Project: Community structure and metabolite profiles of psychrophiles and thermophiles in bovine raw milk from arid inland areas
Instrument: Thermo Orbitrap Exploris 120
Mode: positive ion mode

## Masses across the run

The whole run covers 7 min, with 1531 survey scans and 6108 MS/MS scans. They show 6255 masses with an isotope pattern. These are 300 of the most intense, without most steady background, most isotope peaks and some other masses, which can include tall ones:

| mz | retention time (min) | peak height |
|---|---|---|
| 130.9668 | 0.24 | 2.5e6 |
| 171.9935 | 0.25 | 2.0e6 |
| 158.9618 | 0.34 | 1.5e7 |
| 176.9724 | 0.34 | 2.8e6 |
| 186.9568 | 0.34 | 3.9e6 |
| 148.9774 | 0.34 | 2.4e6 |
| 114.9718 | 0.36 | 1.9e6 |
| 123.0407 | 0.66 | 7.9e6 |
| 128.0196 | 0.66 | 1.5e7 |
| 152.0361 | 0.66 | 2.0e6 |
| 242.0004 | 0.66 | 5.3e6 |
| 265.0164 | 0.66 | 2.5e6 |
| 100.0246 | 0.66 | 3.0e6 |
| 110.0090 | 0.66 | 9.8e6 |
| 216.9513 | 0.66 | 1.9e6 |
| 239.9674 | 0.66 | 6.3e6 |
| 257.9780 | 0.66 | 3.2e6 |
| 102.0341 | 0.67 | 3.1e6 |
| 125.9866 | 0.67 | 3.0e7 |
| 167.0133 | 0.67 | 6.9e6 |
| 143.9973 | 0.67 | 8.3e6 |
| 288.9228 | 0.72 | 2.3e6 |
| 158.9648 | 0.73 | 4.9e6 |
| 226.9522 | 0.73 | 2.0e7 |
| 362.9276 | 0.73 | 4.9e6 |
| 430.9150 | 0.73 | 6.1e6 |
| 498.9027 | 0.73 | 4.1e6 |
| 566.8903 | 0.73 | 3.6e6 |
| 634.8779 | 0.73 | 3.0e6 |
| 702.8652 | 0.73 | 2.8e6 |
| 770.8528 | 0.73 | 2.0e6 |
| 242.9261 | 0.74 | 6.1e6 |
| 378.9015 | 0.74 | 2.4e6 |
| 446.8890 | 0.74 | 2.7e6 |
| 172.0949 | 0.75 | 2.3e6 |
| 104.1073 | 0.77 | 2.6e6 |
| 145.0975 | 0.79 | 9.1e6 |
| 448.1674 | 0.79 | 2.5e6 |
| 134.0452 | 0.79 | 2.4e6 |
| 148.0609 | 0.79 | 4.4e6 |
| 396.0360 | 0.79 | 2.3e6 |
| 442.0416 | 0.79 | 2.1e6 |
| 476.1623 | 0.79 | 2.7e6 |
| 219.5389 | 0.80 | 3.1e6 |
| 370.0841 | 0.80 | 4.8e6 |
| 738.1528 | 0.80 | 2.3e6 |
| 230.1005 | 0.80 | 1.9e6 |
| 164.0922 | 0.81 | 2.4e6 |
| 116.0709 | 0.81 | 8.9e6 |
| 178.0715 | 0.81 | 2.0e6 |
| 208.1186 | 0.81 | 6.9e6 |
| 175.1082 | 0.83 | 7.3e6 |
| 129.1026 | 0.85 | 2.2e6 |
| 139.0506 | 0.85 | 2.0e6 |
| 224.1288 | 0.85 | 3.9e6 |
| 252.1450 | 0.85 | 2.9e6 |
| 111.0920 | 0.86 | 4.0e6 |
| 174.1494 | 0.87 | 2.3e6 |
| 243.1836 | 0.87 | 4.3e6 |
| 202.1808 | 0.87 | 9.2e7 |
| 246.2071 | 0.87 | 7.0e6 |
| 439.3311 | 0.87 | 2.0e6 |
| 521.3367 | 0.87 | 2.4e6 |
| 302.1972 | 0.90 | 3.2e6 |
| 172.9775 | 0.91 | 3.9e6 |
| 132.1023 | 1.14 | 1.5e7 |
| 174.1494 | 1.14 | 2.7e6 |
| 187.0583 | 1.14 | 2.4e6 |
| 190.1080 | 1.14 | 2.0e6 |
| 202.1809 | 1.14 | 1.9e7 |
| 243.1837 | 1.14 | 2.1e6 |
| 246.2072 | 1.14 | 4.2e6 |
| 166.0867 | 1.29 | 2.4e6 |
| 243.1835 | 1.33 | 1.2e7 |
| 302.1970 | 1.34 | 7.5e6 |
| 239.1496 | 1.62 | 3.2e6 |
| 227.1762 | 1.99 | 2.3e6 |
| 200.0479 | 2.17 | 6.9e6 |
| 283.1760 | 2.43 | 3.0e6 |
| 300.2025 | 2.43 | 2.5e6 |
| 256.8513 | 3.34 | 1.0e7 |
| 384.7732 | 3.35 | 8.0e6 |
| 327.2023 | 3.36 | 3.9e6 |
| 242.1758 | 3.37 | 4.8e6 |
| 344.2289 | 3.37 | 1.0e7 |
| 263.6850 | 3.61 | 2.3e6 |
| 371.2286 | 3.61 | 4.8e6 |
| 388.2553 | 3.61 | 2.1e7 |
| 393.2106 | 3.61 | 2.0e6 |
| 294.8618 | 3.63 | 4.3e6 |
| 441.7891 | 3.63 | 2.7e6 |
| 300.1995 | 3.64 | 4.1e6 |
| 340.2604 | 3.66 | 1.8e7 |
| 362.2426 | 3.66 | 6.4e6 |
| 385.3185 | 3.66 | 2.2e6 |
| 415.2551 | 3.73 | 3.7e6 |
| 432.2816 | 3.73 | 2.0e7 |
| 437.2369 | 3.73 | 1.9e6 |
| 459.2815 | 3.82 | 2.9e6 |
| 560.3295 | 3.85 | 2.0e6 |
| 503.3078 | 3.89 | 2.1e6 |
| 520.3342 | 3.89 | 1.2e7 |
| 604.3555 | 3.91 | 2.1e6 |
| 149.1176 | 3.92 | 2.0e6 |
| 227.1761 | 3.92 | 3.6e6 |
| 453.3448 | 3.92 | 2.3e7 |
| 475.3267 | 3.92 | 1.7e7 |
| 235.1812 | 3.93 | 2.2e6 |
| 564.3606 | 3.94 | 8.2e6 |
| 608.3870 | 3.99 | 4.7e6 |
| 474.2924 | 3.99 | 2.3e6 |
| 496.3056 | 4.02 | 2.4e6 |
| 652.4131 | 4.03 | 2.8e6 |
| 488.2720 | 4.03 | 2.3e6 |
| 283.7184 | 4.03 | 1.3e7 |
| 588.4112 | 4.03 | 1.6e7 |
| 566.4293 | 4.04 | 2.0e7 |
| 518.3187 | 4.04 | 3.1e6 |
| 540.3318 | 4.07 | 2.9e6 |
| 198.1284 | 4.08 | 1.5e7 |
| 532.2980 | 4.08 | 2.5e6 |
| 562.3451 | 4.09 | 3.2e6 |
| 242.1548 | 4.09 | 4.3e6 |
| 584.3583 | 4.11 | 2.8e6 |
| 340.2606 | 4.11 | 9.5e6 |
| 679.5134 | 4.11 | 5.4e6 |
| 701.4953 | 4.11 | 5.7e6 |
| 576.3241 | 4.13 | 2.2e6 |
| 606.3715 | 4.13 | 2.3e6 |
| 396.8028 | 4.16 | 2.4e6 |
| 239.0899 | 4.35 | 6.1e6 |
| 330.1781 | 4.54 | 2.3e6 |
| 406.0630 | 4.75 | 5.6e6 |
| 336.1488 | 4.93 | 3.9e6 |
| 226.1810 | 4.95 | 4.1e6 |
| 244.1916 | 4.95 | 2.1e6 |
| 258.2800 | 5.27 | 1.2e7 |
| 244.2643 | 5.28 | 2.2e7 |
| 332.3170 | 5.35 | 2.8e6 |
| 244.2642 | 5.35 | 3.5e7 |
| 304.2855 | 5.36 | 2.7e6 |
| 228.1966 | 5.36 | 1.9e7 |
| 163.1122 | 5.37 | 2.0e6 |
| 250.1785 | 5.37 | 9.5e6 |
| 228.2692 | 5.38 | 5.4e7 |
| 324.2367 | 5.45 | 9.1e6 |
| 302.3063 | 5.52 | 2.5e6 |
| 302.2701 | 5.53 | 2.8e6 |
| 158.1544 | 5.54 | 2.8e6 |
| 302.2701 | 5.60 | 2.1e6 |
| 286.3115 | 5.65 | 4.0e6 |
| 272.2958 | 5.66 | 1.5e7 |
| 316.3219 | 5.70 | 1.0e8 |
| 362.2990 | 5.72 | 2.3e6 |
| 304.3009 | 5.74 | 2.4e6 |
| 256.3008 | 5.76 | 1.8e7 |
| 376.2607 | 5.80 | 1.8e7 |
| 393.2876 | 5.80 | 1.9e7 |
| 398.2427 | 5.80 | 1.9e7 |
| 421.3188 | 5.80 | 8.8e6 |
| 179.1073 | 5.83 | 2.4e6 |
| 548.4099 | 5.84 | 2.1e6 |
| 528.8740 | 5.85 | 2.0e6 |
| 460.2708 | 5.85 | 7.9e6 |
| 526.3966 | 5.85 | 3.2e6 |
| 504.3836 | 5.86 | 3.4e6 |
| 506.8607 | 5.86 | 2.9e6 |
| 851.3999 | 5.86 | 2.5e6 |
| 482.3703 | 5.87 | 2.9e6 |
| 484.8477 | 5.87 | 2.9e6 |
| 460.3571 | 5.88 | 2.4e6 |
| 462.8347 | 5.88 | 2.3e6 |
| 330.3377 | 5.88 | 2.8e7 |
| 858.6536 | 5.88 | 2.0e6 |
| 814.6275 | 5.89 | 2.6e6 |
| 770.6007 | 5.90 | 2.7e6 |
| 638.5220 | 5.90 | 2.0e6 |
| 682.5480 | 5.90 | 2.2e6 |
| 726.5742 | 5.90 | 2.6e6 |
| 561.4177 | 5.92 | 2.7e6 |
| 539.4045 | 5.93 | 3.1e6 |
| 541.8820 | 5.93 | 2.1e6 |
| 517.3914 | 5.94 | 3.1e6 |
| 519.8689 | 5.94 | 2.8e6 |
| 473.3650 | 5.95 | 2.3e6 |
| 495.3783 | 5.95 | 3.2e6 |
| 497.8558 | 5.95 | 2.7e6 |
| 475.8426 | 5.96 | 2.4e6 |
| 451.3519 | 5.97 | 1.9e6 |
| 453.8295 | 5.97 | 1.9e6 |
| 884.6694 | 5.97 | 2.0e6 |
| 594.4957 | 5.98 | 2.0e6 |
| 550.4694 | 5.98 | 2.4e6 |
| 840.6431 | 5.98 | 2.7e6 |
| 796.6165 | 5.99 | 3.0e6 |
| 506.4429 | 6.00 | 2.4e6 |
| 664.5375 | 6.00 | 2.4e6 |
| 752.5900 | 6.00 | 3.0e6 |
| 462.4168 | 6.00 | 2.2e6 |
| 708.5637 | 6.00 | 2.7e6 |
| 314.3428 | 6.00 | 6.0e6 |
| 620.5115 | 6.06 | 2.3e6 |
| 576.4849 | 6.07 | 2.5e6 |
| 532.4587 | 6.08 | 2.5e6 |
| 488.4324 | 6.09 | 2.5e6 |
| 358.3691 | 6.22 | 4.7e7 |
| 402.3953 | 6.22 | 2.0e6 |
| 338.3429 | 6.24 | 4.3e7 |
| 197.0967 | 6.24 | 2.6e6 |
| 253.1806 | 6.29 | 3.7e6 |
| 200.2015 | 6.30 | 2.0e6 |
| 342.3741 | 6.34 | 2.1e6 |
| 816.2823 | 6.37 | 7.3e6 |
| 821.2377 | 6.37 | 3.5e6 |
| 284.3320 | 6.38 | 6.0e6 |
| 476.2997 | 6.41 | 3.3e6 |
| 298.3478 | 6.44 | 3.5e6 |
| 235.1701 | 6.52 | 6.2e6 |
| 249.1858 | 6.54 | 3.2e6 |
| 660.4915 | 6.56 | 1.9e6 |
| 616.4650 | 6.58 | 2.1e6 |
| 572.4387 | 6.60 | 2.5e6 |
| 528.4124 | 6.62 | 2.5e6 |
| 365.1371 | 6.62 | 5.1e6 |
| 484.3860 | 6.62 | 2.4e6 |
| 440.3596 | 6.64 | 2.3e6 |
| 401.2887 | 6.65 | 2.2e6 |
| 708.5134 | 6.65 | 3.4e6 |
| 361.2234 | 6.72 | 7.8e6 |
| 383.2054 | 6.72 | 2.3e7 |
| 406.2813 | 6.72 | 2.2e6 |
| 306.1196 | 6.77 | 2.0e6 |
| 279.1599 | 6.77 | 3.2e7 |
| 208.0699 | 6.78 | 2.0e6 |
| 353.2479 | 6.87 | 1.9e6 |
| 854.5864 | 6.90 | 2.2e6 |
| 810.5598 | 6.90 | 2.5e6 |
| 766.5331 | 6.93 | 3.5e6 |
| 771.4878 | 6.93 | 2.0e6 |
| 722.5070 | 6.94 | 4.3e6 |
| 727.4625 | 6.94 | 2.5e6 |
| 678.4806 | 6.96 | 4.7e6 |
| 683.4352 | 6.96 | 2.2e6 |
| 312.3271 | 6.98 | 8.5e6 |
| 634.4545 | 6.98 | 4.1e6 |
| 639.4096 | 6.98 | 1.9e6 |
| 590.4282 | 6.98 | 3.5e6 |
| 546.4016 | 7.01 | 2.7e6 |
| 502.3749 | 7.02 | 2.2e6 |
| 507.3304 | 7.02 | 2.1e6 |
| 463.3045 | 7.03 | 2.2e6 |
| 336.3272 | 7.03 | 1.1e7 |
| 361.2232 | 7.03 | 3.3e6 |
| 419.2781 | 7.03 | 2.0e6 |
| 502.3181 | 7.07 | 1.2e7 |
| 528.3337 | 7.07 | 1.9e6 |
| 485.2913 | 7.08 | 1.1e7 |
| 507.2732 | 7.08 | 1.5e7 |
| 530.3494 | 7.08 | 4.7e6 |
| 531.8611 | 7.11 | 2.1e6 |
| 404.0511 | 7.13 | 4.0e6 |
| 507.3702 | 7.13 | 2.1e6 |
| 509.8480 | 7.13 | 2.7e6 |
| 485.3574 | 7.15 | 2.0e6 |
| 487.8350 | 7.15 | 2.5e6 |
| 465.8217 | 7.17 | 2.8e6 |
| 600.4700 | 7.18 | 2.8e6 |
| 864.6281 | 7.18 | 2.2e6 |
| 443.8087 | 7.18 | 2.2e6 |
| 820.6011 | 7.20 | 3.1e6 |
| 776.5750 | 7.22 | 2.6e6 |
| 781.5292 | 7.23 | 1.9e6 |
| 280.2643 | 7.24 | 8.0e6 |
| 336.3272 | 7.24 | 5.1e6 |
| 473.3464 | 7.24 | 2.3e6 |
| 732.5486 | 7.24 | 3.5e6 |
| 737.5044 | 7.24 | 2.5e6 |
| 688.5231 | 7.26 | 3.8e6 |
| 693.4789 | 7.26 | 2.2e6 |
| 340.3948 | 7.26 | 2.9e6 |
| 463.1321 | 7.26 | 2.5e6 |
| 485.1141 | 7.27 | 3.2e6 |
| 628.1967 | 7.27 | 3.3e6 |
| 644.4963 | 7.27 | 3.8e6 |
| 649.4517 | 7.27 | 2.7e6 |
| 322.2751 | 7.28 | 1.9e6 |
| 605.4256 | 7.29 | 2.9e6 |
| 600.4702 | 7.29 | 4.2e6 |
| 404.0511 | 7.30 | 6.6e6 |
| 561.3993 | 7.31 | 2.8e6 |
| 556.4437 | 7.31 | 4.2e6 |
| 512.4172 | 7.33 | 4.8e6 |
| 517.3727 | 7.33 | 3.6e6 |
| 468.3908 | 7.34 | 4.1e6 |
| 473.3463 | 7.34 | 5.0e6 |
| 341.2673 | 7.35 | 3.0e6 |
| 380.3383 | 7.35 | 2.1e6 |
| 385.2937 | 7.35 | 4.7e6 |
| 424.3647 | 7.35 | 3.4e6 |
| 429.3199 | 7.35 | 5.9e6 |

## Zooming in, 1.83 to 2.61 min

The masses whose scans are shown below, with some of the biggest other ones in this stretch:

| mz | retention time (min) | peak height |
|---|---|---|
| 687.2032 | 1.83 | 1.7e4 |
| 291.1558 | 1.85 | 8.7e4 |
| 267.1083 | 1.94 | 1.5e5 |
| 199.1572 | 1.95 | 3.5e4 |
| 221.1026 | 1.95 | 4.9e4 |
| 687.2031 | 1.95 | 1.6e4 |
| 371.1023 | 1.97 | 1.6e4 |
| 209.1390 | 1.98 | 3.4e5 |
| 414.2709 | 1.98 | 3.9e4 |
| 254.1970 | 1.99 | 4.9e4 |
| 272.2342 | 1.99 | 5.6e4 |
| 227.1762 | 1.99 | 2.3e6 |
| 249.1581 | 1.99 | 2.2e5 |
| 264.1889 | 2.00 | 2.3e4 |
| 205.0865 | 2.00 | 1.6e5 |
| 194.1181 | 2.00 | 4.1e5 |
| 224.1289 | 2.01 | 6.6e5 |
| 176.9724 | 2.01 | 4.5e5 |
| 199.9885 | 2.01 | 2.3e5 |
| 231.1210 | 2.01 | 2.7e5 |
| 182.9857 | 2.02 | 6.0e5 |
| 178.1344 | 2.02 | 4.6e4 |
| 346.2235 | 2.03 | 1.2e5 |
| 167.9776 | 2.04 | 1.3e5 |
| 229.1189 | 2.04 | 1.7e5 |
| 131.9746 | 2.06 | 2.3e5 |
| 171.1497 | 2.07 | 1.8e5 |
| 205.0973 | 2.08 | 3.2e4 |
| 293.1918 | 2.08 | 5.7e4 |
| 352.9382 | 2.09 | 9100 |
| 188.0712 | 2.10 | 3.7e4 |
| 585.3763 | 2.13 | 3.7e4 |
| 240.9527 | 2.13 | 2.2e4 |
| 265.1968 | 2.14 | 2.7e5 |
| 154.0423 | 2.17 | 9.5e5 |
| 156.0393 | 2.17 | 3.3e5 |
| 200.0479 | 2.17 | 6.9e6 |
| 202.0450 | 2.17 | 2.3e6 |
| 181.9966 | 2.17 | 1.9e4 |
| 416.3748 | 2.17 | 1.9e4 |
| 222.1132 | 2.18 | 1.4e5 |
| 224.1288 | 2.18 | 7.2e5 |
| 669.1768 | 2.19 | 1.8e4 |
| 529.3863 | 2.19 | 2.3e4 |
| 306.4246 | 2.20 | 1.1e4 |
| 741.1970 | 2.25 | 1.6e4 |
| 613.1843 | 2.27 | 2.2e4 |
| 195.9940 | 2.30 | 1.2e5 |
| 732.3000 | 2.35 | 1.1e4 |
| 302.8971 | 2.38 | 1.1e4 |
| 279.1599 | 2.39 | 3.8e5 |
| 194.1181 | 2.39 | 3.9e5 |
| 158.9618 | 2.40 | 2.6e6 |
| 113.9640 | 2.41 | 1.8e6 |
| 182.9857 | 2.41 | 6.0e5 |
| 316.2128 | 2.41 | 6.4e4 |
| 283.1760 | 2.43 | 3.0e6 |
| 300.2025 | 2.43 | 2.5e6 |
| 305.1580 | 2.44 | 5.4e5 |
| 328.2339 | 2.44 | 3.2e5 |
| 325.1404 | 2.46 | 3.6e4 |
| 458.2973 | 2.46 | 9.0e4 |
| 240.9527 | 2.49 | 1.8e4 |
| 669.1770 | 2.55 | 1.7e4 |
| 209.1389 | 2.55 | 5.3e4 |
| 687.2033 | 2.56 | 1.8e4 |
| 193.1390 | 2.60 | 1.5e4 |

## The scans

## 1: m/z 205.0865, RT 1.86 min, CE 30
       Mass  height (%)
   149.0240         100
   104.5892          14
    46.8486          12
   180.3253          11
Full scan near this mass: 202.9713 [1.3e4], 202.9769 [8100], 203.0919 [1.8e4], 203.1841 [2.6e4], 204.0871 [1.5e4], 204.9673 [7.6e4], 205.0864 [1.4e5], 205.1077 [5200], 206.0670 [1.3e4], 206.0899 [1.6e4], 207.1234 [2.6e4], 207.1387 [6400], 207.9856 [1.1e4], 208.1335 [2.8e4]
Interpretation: Composition C12H13O3+; not identified further. This scan alone may not settle the call. Estimated probability 0.98.
Fragment ions: m/z 149.0240 C8H5O3+ loss of C4H8
Candidates for C12H14O4 [M+H-H2O]+, with the chance of each: Monobutyl phthalate, CCCCOC(=O)c1ccccc1C(=O)O 0.13 | none of these 0.87

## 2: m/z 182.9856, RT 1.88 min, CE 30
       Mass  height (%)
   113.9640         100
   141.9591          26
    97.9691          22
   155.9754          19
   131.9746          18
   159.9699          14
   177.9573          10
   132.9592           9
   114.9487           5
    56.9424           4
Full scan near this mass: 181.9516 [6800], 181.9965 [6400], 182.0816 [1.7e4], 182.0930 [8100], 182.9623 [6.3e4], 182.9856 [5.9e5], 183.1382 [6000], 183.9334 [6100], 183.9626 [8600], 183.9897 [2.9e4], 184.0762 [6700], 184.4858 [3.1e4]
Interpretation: Likely inorganic or metal-containing ion. Estimated probability 0.80.

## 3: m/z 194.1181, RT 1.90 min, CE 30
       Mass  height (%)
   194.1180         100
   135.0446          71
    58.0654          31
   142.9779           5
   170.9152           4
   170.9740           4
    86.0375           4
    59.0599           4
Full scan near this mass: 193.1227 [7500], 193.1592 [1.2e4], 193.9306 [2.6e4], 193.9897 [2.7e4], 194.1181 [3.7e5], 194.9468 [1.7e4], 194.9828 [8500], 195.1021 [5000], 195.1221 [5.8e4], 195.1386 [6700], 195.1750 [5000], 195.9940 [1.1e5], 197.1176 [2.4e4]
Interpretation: [M]+ of C11H16NO2; best candidate, uncertain: (4-carboxyphenyl)methyl-trimethylazanium, C[N+](C)(C)Cc1ccc(C(=O)O)cc1. Estimated probability 0.56.
Fragment ions: m/z 58.0654 C3H8N+ loss of C8H8O2 | m/z 135.0446 C8H7O2+ loss of C3H9N | m/z 194.1180 C11H16NO2+ precursor
Candidates for C11H16NO2 [M]+, with the chance of each: (4-carboxyphenyl)methyl-trimethylazanium, C[N+](C)(C)Cc1ccc(C(=O)O)cc1 0.56 | (3-carboxyphenyl)methyl-trimethylazanium, C[N+](C)(C)Cc1cccc(C(=O)O)c1 0.06 | none of these 0.38

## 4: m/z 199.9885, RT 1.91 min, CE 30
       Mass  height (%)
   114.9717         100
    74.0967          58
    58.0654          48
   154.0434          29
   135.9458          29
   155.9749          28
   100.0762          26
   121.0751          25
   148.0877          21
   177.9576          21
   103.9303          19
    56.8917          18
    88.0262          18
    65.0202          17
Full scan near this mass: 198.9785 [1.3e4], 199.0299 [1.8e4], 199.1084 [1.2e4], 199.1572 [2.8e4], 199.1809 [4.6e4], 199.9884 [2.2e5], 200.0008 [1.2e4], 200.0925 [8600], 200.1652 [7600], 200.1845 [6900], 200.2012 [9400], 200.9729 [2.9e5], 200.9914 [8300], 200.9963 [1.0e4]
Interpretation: Reads as iron adduct ion (FeC5H8N2O3+). This scan alone may not settle the call. Estimated probability 0.93.

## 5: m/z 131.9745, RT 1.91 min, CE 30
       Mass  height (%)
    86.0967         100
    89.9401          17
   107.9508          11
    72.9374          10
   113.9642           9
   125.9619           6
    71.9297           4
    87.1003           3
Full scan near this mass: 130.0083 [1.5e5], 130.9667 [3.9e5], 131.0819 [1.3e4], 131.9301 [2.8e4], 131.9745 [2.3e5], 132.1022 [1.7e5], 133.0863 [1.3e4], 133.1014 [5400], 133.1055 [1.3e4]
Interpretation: Reads as iron adduct ion (FeC2H6NO2+). This scan alone may not settle the call. Estimated probability 0.95.

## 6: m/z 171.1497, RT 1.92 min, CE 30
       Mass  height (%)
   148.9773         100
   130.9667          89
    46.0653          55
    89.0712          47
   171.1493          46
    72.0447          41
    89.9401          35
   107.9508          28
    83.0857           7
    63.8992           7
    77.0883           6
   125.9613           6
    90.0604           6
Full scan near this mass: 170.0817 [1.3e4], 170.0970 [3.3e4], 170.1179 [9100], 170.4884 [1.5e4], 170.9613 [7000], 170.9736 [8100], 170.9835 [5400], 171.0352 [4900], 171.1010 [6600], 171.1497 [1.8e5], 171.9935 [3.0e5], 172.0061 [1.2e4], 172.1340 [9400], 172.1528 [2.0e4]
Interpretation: Ion formula probably C9H19N2O+. Some main peaks are unassigned, so the spectrum may be mixed.

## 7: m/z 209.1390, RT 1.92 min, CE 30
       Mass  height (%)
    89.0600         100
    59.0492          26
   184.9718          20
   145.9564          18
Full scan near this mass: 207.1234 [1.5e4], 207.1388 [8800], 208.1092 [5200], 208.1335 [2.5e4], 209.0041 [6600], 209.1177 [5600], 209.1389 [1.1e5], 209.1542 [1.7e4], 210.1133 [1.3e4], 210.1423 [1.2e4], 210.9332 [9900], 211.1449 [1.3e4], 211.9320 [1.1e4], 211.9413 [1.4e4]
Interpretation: [M+H]+ of C9H20O5, probably COCCOCCOCCOCCO. Estimated probability 0.76. Likely class: Organooxygen compounds.
Fragment ions: m/z 59.0492 C3H7O+ loss of C6H14O4 | m/z 89.0600 C4H9O2+ loss of C5H12O3
Candidates for C9H20O5 [M+H]+, with the chance of each: COCCOCCOCCOCCO 0.76 | none of these 0.24

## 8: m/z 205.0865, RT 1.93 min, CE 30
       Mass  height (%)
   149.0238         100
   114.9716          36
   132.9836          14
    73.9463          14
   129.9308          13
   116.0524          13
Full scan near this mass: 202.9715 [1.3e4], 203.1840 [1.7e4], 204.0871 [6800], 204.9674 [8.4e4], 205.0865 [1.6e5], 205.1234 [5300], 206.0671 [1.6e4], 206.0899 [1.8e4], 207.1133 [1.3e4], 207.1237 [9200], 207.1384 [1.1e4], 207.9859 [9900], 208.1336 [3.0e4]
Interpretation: Composition C12H13O3+; not identified further. Estimated probability 0.91.
Fragment ions: m/z 149.0238 C8H5O3+ loss of C4H8

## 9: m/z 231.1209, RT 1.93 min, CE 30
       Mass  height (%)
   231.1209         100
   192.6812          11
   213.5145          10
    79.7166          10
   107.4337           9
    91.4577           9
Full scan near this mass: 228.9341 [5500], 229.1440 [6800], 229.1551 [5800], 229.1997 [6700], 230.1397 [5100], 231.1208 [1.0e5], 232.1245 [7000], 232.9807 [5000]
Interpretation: Appears at about the same time as scan 7, and the two masses fit one molecule, C9H20O5, as [M+H]+ there and [M+Na]+ here. So this ion is probably C9H20NaO5+.

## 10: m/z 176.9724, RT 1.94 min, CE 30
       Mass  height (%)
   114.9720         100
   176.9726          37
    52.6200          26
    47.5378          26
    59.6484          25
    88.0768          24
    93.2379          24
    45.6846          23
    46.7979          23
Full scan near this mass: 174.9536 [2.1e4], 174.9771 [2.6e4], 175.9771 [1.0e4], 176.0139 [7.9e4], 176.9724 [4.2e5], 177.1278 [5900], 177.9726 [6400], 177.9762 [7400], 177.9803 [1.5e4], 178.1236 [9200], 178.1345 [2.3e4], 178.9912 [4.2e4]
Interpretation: Likely inorganic or metal-containing ion. This scan alone may not settle the call. Estimated probability 0.78.

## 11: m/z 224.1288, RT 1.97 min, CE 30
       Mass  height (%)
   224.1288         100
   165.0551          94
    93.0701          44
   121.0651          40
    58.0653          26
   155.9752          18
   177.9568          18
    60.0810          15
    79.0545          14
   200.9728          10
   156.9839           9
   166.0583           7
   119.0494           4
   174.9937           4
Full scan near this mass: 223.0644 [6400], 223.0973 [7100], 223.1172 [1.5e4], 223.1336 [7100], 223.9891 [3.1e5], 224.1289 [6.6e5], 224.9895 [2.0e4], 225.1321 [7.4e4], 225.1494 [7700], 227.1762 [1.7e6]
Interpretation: Composition C12H18NO3+; not identified further. Estimated probability 1.00.
Fragment ions: m/z 58.0653 C3H8N+ loss of C9H10O3 | m/z 60.0810 C3H10N+ loss of C9H8O3 | m/z 79.0545 C6H7+ loss of C6H11NO3 | m/z 93.0701 C7H9+ loss of C5H9NO3 | m/z 119.0494 C8H7O+ loss of C4H11NO2 | m/z 121.0651 C8H9O+ loss of C4H9NO2 | m/z 165.0551 C9H9O3+ loss of C3H9N | m/z 224.1288 C12H18NO3+ precursor

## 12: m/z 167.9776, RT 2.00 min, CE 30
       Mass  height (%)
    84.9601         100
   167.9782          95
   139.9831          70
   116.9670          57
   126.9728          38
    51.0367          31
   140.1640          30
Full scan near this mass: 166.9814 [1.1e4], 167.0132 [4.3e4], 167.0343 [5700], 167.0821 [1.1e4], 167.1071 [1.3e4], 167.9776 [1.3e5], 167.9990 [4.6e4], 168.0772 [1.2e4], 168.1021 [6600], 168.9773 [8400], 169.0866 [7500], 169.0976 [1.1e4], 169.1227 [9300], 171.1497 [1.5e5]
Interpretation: Likely inorganic or metal-containing ion. Estimated probability 0.80.

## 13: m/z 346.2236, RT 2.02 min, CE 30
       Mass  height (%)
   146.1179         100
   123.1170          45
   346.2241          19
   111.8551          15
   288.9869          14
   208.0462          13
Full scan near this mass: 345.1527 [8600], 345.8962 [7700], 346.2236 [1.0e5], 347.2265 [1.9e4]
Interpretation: Formula candidates: C17H32NO6+ 0.71. Assuming C17H32NO6+: assigned product ions: 146.1179 C7H16NO2+, 123.1170 C9H15+.

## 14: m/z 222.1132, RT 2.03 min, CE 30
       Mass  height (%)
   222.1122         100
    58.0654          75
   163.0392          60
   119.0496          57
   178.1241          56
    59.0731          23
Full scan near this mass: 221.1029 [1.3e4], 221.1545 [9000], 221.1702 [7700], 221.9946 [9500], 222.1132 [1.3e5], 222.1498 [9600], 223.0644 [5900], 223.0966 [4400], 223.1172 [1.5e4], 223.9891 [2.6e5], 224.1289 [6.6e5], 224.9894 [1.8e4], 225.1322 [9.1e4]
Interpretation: Composition C12H16NO3+; not identified further. Estimated probability 1.00.
Fragment ions: m/z 58.0654 C3H8N+ loss of C9H8O3 | m/z 119.0496 C8H7O+ loss of C4H9NO2 | m/z 163.0392 C9H7O3+ loss of C3H9N | m/z 178.1241 C11H16NO+ loss of CO2 | m/z 222.1122 C12H16NO3+ precursor

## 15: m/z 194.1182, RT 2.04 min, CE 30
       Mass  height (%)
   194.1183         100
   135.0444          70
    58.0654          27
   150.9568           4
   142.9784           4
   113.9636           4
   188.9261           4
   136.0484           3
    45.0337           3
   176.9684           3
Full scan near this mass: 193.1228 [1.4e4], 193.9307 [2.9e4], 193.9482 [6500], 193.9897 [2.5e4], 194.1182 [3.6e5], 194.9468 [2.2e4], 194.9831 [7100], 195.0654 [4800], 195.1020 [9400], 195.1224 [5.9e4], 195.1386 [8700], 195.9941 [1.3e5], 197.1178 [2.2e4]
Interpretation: Composition C11H16NO2+; not identified further. Estimated probability 0.98.
Fragment ions: m/z 45.0337 C2H5O+ loss of C9H11NO | m/z 58.0654 C3H8N+ loss of C8H8O2 | m/z 135.0444 C8H7O2+ loss of C3H9N | m/z 194.1183 C11H16NO2+ precursor
Candidates for C11H15NO2 [M+H]+, with the chance of each: 1,3-Benzodioxolylbutanamine, CCC(N)Cc1ccc2c(c1)OCO2 0.11 | none of these 0.89

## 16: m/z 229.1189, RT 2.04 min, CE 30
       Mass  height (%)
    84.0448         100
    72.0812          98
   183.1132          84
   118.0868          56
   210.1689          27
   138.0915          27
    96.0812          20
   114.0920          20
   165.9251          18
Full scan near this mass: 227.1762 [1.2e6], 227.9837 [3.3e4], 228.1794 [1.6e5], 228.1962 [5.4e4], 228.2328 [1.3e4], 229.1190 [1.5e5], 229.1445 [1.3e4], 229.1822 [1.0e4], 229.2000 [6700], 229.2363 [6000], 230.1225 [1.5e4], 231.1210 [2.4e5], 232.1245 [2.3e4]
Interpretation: Composition C10H17N2O4+; not identified further. Estimated probability 1.00. Likely class: Carboxylic acids and derivatives.
Fragment ions: m/z 72.0812 C4H10N+ loss of C6H7NO4 | m/z 84.0448 C4H6NO+ loss of C6H11NO3 | m/z 96.0812 C6H10N+ loss of C4H7NO4 | m/z 114.0920 C6H12NO+ loss of C4H5NO3 | m/z 118.0868 C5H12NO2+ loss of C5H5NO2 | m/z 138.0915 C8H12NO+ loss of C2H5NO3 | m/z 183.1132 C9H15N2O2+ loss of CH2O2
Candidates for C10H16N2O4 [M+H]+, with the chance of each: Pyroglutamylvaline, CC(C)C(NC(=O)C1CCC(=O)N1)C(=O)O 0.29 | 3-(3,6-dioxo-5-propan-2-ylpiperazin-2-yl)propanoic acid, CC(C)C1NC(=O)C(CCC(=O)O)NC1=O 0.07 | none of these 0.64

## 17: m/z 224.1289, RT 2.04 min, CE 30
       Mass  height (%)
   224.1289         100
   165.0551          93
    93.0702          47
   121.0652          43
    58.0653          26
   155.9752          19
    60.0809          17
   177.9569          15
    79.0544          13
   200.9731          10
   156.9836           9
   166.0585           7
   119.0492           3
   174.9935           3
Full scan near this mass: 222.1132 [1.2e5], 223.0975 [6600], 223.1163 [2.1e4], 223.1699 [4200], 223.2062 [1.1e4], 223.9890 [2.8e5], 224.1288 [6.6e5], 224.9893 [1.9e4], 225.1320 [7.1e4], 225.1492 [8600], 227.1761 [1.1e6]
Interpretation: Composition C12H18NO3+; not identified further. Estimated probability 1.00.
Fragment ions: m/z 58.0653 C3H8N+ loss of C9H10O3 | m/z 60.0809 C3H10N+ loss of C9H8O3 | m/z 79.0544 C6H7+ loss of C6H11NO3 | m/z 93.0702 C7H9+ loss of C5H9NO3 | m/z 121.0652 C8H9O+ loss of C4H9NO2 | m/z 165.0551 C9H9O3+ loss of C3H9N | m/z 224.1289 C12H18NO3+ precursor

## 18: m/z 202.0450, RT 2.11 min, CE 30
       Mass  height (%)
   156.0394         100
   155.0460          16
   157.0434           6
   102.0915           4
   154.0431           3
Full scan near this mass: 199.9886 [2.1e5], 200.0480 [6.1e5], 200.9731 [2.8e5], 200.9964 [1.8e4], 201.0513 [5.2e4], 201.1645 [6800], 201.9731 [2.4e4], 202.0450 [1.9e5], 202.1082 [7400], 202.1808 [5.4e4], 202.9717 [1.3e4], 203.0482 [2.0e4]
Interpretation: Composition C9H11ClNO2+; not identified further. What was isolated is the M+2 isotope of that ion.

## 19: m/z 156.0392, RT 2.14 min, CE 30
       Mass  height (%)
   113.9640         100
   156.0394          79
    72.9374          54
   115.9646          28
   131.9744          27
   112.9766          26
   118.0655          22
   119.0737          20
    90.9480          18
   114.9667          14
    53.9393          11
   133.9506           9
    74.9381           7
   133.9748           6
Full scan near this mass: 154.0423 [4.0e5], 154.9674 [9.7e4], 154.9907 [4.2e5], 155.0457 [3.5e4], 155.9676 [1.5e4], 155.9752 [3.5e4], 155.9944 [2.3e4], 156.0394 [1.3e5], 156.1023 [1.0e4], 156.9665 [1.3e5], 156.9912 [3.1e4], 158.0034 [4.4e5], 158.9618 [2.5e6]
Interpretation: Likely inorganic or metal-containing ion. Estimated probability 0.80.

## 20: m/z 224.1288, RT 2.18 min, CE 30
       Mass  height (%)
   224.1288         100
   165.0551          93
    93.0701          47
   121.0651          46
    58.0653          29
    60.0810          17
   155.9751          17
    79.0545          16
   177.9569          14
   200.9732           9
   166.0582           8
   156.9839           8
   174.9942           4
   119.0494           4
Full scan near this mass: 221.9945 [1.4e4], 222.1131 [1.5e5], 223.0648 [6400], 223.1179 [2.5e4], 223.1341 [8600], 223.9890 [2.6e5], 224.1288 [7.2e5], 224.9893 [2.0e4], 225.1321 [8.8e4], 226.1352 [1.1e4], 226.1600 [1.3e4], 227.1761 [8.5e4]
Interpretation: Composition C12H18NO3+; not identified further. Estimated probability 1.00.
Fragment ions: m/z 58.0653 C3H8N+ loss of C9H10O3 | m/z 60.0810 C3H10N+ loss of C9H8O3 | m/z 79.0545 C6H7+ loss of C6H11NO3 | m/z 93.0701 C7H9+ loss of C5H9NO3 | m/z 121.0651 C8H9O+ loss of C4H9NO2 | m/z 165.0551 C9H9O3+ loss of C3H9N | m/z 224.1288 C12H18NO3+ precursor

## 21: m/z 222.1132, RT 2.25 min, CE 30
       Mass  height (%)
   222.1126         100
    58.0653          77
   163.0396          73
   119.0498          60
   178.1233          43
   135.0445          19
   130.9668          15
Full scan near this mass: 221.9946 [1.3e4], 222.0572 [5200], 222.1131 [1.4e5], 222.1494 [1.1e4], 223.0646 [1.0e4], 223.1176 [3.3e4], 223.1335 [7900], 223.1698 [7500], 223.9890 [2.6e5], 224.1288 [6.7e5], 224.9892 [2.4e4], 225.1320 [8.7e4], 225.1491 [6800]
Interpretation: Composition C12H16NO3+; not identified further. Estimated probability 1.00.
Fragment ions: m/z 58.0653 C3H8N+ loss of C9H8O3 | m/z 119.0498 C8H7O+ loss of C4H9NO2 | m/z 135.0445 C8H7O2+ loss of C4H9NO | m/z 163.0396 C9H7O3+ loss of C3H9N | m/z 178.1233 C11H16NO+ loss of CO2 | m/z 222.1126 C12H16NO3+ precursor
Candidates for C12H16NO3 [M]+, with the chance of each: C[N+](C)(C)CC(=O)c1ccc(C(=O)O)cc1 (in silico) 0.09 | C[N+](C)(C)C(C(=O)O)C(=O)c1ccccc1 (in silico) 0.07 | none of these 0.84

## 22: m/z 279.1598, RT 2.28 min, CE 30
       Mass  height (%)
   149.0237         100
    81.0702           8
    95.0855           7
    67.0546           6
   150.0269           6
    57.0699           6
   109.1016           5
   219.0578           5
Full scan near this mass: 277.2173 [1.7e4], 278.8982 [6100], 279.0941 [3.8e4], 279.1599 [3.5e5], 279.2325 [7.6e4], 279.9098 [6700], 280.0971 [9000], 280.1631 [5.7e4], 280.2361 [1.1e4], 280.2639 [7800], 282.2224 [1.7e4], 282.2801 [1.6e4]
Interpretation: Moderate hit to Dibutyl phthalate, CCCCOC(=O)c1ccccc1C(=O)OCCCC; C16H22O4 as [M+H]+. The formula is firmer than the structure. Ambiguous: Diisobutyl phthalate (CC(C)COC(=O)c1ccccc1C(=O)OCC(C)C) fits too. Compound class: Benzenoids / Benzene and substituted derivatives.
Fragment ions: m/z 57.0699 C4H9+ | m/z 67.0546 C5H7+ | m/z 81.0702 C6H9+ loss of C10H14O4 | m/z 95.0855 C7H11+ loss of C9H12O4 | m/z 109.1016 C8H13+ loss of C8H10O4 | m/z 149.0237 C8H5O3+ loss of C8H18O

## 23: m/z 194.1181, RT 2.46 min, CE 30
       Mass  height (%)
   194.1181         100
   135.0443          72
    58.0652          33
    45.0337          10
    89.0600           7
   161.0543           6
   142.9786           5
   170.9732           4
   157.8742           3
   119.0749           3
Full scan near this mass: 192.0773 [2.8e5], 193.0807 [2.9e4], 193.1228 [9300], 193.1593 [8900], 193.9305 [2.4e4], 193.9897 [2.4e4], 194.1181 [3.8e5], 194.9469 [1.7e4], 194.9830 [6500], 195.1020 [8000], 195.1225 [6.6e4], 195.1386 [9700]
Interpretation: [M]+ of C11H16NO2; best candidate, uncertain: (4-carboxyphenyl)methyl-trimethylazanium, C[N+](C)(C)Cc1ccc(C(=O)O)cc1. Estimated probability 0.55.
Fragment ions: m/z 45.0337 C2H5O+ loss of C9H11NO | m/z 58.0652 C3H8N+ loss of C8H8O2 | m/z 135.0443 C8H7O2+ loss of C3H9N | m/z 194.1181 C11H16NO2+ precursor
Candidates for C11H16NO2 [M]+, with the chance of each: (4-carboxyphenyl)methyl-trimethylazanium, C[N+](C)(C)Cc1ccc(C(=O)O)cc1 0.55 | (3-carboxyphenyl)methyl-trimethylazanium, C[N+](C)(C)Cc1cccc(C(=O)O)c1 0.06 | none of these 0.39

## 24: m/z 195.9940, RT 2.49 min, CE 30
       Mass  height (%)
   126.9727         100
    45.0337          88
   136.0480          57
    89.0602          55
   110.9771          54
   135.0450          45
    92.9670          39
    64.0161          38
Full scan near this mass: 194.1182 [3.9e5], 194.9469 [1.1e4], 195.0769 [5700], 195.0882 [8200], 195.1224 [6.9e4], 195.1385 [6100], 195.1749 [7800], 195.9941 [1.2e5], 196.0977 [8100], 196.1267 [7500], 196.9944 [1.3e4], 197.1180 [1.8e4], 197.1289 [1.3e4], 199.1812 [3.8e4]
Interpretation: Likely inorganic or metal-containing ion. This scan alone may not settle the call. Estimated probability 0.78.

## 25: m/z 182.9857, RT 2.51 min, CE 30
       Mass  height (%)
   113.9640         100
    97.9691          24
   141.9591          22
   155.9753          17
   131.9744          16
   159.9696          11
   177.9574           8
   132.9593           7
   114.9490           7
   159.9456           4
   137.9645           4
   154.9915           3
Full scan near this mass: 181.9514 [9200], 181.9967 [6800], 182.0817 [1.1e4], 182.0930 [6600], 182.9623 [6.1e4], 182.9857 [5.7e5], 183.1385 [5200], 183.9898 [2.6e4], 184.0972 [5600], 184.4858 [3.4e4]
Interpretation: Likely inorganic or metal-containing ion. Estimated probability 0.80.

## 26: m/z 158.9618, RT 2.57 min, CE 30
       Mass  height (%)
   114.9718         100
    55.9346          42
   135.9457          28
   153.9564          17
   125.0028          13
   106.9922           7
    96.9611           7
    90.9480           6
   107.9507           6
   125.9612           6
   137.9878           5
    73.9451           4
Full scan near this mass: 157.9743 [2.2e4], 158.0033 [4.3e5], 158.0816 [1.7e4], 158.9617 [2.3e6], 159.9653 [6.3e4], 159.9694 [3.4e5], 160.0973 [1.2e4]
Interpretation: Likely salt cluster ion. Estimated probability 0.80.

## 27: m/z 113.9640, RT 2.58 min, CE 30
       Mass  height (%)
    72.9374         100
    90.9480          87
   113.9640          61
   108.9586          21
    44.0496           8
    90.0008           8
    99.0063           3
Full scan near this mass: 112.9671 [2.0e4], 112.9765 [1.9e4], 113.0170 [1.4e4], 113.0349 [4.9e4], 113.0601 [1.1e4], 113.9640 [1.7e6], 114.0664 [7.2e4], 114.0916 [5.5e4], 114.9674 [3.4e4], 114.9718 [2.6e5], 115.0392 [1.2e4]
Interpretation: Reads as iron adduct ion (FeC2H4NO+). Estimated probability 0.97.

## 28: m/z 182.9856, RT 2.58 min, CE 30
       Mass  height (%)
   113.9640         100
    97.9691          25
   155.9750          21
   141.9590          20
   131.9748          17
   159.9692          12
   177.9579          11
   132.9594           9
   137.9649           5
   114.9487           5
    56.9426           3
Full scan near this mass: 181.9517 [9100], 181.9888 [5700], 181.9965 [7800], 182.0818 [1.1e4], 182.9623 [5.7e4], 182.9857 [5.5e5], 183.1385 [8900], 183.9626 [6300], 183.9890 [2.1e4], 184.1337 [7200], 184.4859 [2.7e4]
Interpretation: Likely inorganic or metal-containing ion. Estimated probability 0.80.

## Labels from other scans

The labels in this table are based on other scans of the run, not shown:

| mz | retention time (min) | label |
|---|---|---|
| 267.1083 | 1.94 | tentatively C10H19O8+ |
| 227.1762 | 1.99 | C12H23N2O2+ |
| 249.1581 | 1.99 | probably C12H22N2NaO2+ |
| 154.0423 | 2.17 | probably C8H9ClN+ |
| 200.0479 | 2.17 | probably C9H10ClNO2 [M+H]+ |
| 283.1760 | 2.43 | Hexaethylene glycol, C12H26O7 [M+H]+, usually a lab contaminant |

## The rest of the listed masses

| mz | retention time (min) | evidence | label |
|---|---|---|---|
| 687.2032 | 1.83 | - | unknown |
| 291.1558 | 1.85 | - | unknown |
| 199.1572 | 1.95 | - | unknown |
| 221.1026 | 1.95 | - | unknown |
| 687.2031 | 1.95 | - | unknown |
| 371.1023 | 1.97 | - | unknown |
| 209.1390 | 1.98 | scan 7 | likely COCCOCCOCCOCCO, C9H20O5 [M+H]+, usually a lab contaminant |
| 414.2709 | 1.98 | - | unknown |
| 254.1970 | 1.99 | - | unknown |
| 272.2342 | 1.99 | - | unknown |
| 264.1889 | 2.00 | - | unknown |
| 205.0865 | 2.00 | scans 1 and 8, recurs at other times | probably C12H13O3+ (perhaps background, or a peak's tail) |
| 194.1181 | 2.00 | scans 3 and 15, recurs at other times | tentatively (4-carboxyphenyl)methyl-trimethylazanium, C11H16NO2 [M]+, usually a lab contaminant (perhaps background, or a peak's tail) |
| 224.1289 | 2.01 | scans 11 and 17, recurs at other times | C12H18NO3+ (perhaps background, or a peak's tail) |
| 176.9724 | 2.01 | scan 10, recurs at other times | probably an inorganic or metal-containing ion (perhaps background, or a peak's tail) |
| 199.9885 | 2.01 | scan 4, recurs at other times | probably an iron adduct ion (perhaps background, or a peak's tail) |
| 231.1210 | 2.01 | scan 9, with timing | probably [M+Na]+ of the molecule that gives 209.1390 (likely COCCOCCOCCOCCO), usually a lab contaminant |
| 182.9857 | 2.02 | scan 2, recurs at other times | probably an inorganic or metal-containing ion (perhaps background, or a peak's tail) |
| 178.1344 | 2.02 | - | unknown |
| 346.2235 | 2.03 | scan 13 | unknown |
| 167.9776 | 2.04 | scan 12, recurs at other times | probably an inorganic or metal-containing ion (perhaps background, or a peak's tail) |
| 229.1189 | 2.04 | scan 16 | C10H17N2O4+ |
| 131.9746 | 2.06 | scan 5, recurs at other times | probably an iron adduct ion (perhaps background, or a peak's tail) |
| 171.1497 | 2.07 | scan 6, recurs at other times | tentatively C9H19N2O+ (the spectrum may be mixed) (perhaps background, or a peak's tail) |
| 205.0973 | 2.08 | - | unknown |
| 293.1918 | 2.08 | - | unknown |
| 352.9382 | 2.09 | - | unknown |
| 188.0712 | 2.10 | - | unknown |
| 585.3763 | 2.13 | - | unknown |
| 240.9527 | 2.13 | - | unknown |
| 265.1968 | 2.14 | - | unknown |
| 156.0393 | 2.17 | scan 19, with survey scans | probably an isotope peak of 154.0423 |
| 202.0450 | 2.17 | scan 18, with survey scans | probably an isotope peak of 200.0479 |
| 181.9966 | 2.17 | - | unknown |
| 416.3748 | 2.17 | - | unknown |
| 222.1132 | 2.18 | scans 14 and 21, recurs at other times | C12H16NO3+ (perhaps background, or a peak's tail) |
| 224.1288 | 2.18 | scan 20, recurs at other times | C12H18NO3+ (perhaps background, or a peak's tail) |
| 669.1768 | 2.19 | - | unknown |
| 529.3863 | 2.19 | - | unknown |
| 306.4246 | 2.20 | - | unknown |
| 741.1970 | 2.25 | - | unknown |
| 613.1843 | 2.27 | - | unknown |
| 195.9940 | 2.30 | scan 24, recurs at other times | probably an inorganic or metal-containing ion (perhaps background, or a peak's tail) |
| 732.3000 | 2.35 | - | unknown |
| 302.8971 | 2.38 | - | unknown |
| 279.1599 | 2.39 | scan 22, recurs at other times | tentatively Dibutyl phthalate or an isomer, C16H22O4 [M+H]+, usually a lab contaminant (perhaps background, or a peak's tail) |
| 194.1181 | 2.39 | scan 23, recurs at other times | tentatively (4-carboxyphenyl)methyl-trimethylazanium, C11H16NO2 [M]+, usually a lab contaminant (perhaps background, or a peak's tail) |
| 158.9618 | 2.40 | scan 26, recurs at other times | probably a salt cluster ion (perhaps background, or a peak's tail) |
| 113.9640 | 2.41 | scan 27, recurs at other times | probably an iron adduct ion (perhaps background, or a peak's tail) |
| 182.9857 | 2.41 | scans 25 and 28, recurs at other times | probably an inorganic or metal-containing ion (perhaps background, or a peak's tail) |
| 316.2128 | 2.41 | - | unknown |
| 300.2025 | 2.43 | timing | probably [M+NH4]+ of the molecule that gives 283.1760 (Hexaethylene glycol), usually a lab contaminant |
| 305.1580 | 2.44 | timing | probably [M+Na]+ of the molecule that gives 283.1760 (Hexaethylene glycol), usually a lab contaminant |
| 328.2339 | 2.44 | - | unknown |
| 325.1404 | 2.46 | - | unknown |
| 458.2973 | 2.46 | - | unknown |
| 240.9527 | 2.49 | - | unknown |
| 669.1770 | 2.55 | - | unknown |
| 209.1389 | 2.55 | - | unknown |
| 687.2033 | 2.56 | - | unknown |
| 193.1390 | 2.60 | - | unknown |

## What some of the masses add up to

- At 1.98 min, 2 masses probably come from one molecule, likely COCCOCCOCCOCCO (C9H20O5), usually a lab contaminant: 209.1390 [M+H]+ and 231.1210 [M+Na]+.
- At 2.43 min, 3 masses probably come from one molecule, Hexaethylene glycol (C12H26O7), usually a lab contaminant: 283.1760 [M+H]+, 305.1580 [M+Na]+ and 300.2025 [M+NH4]+.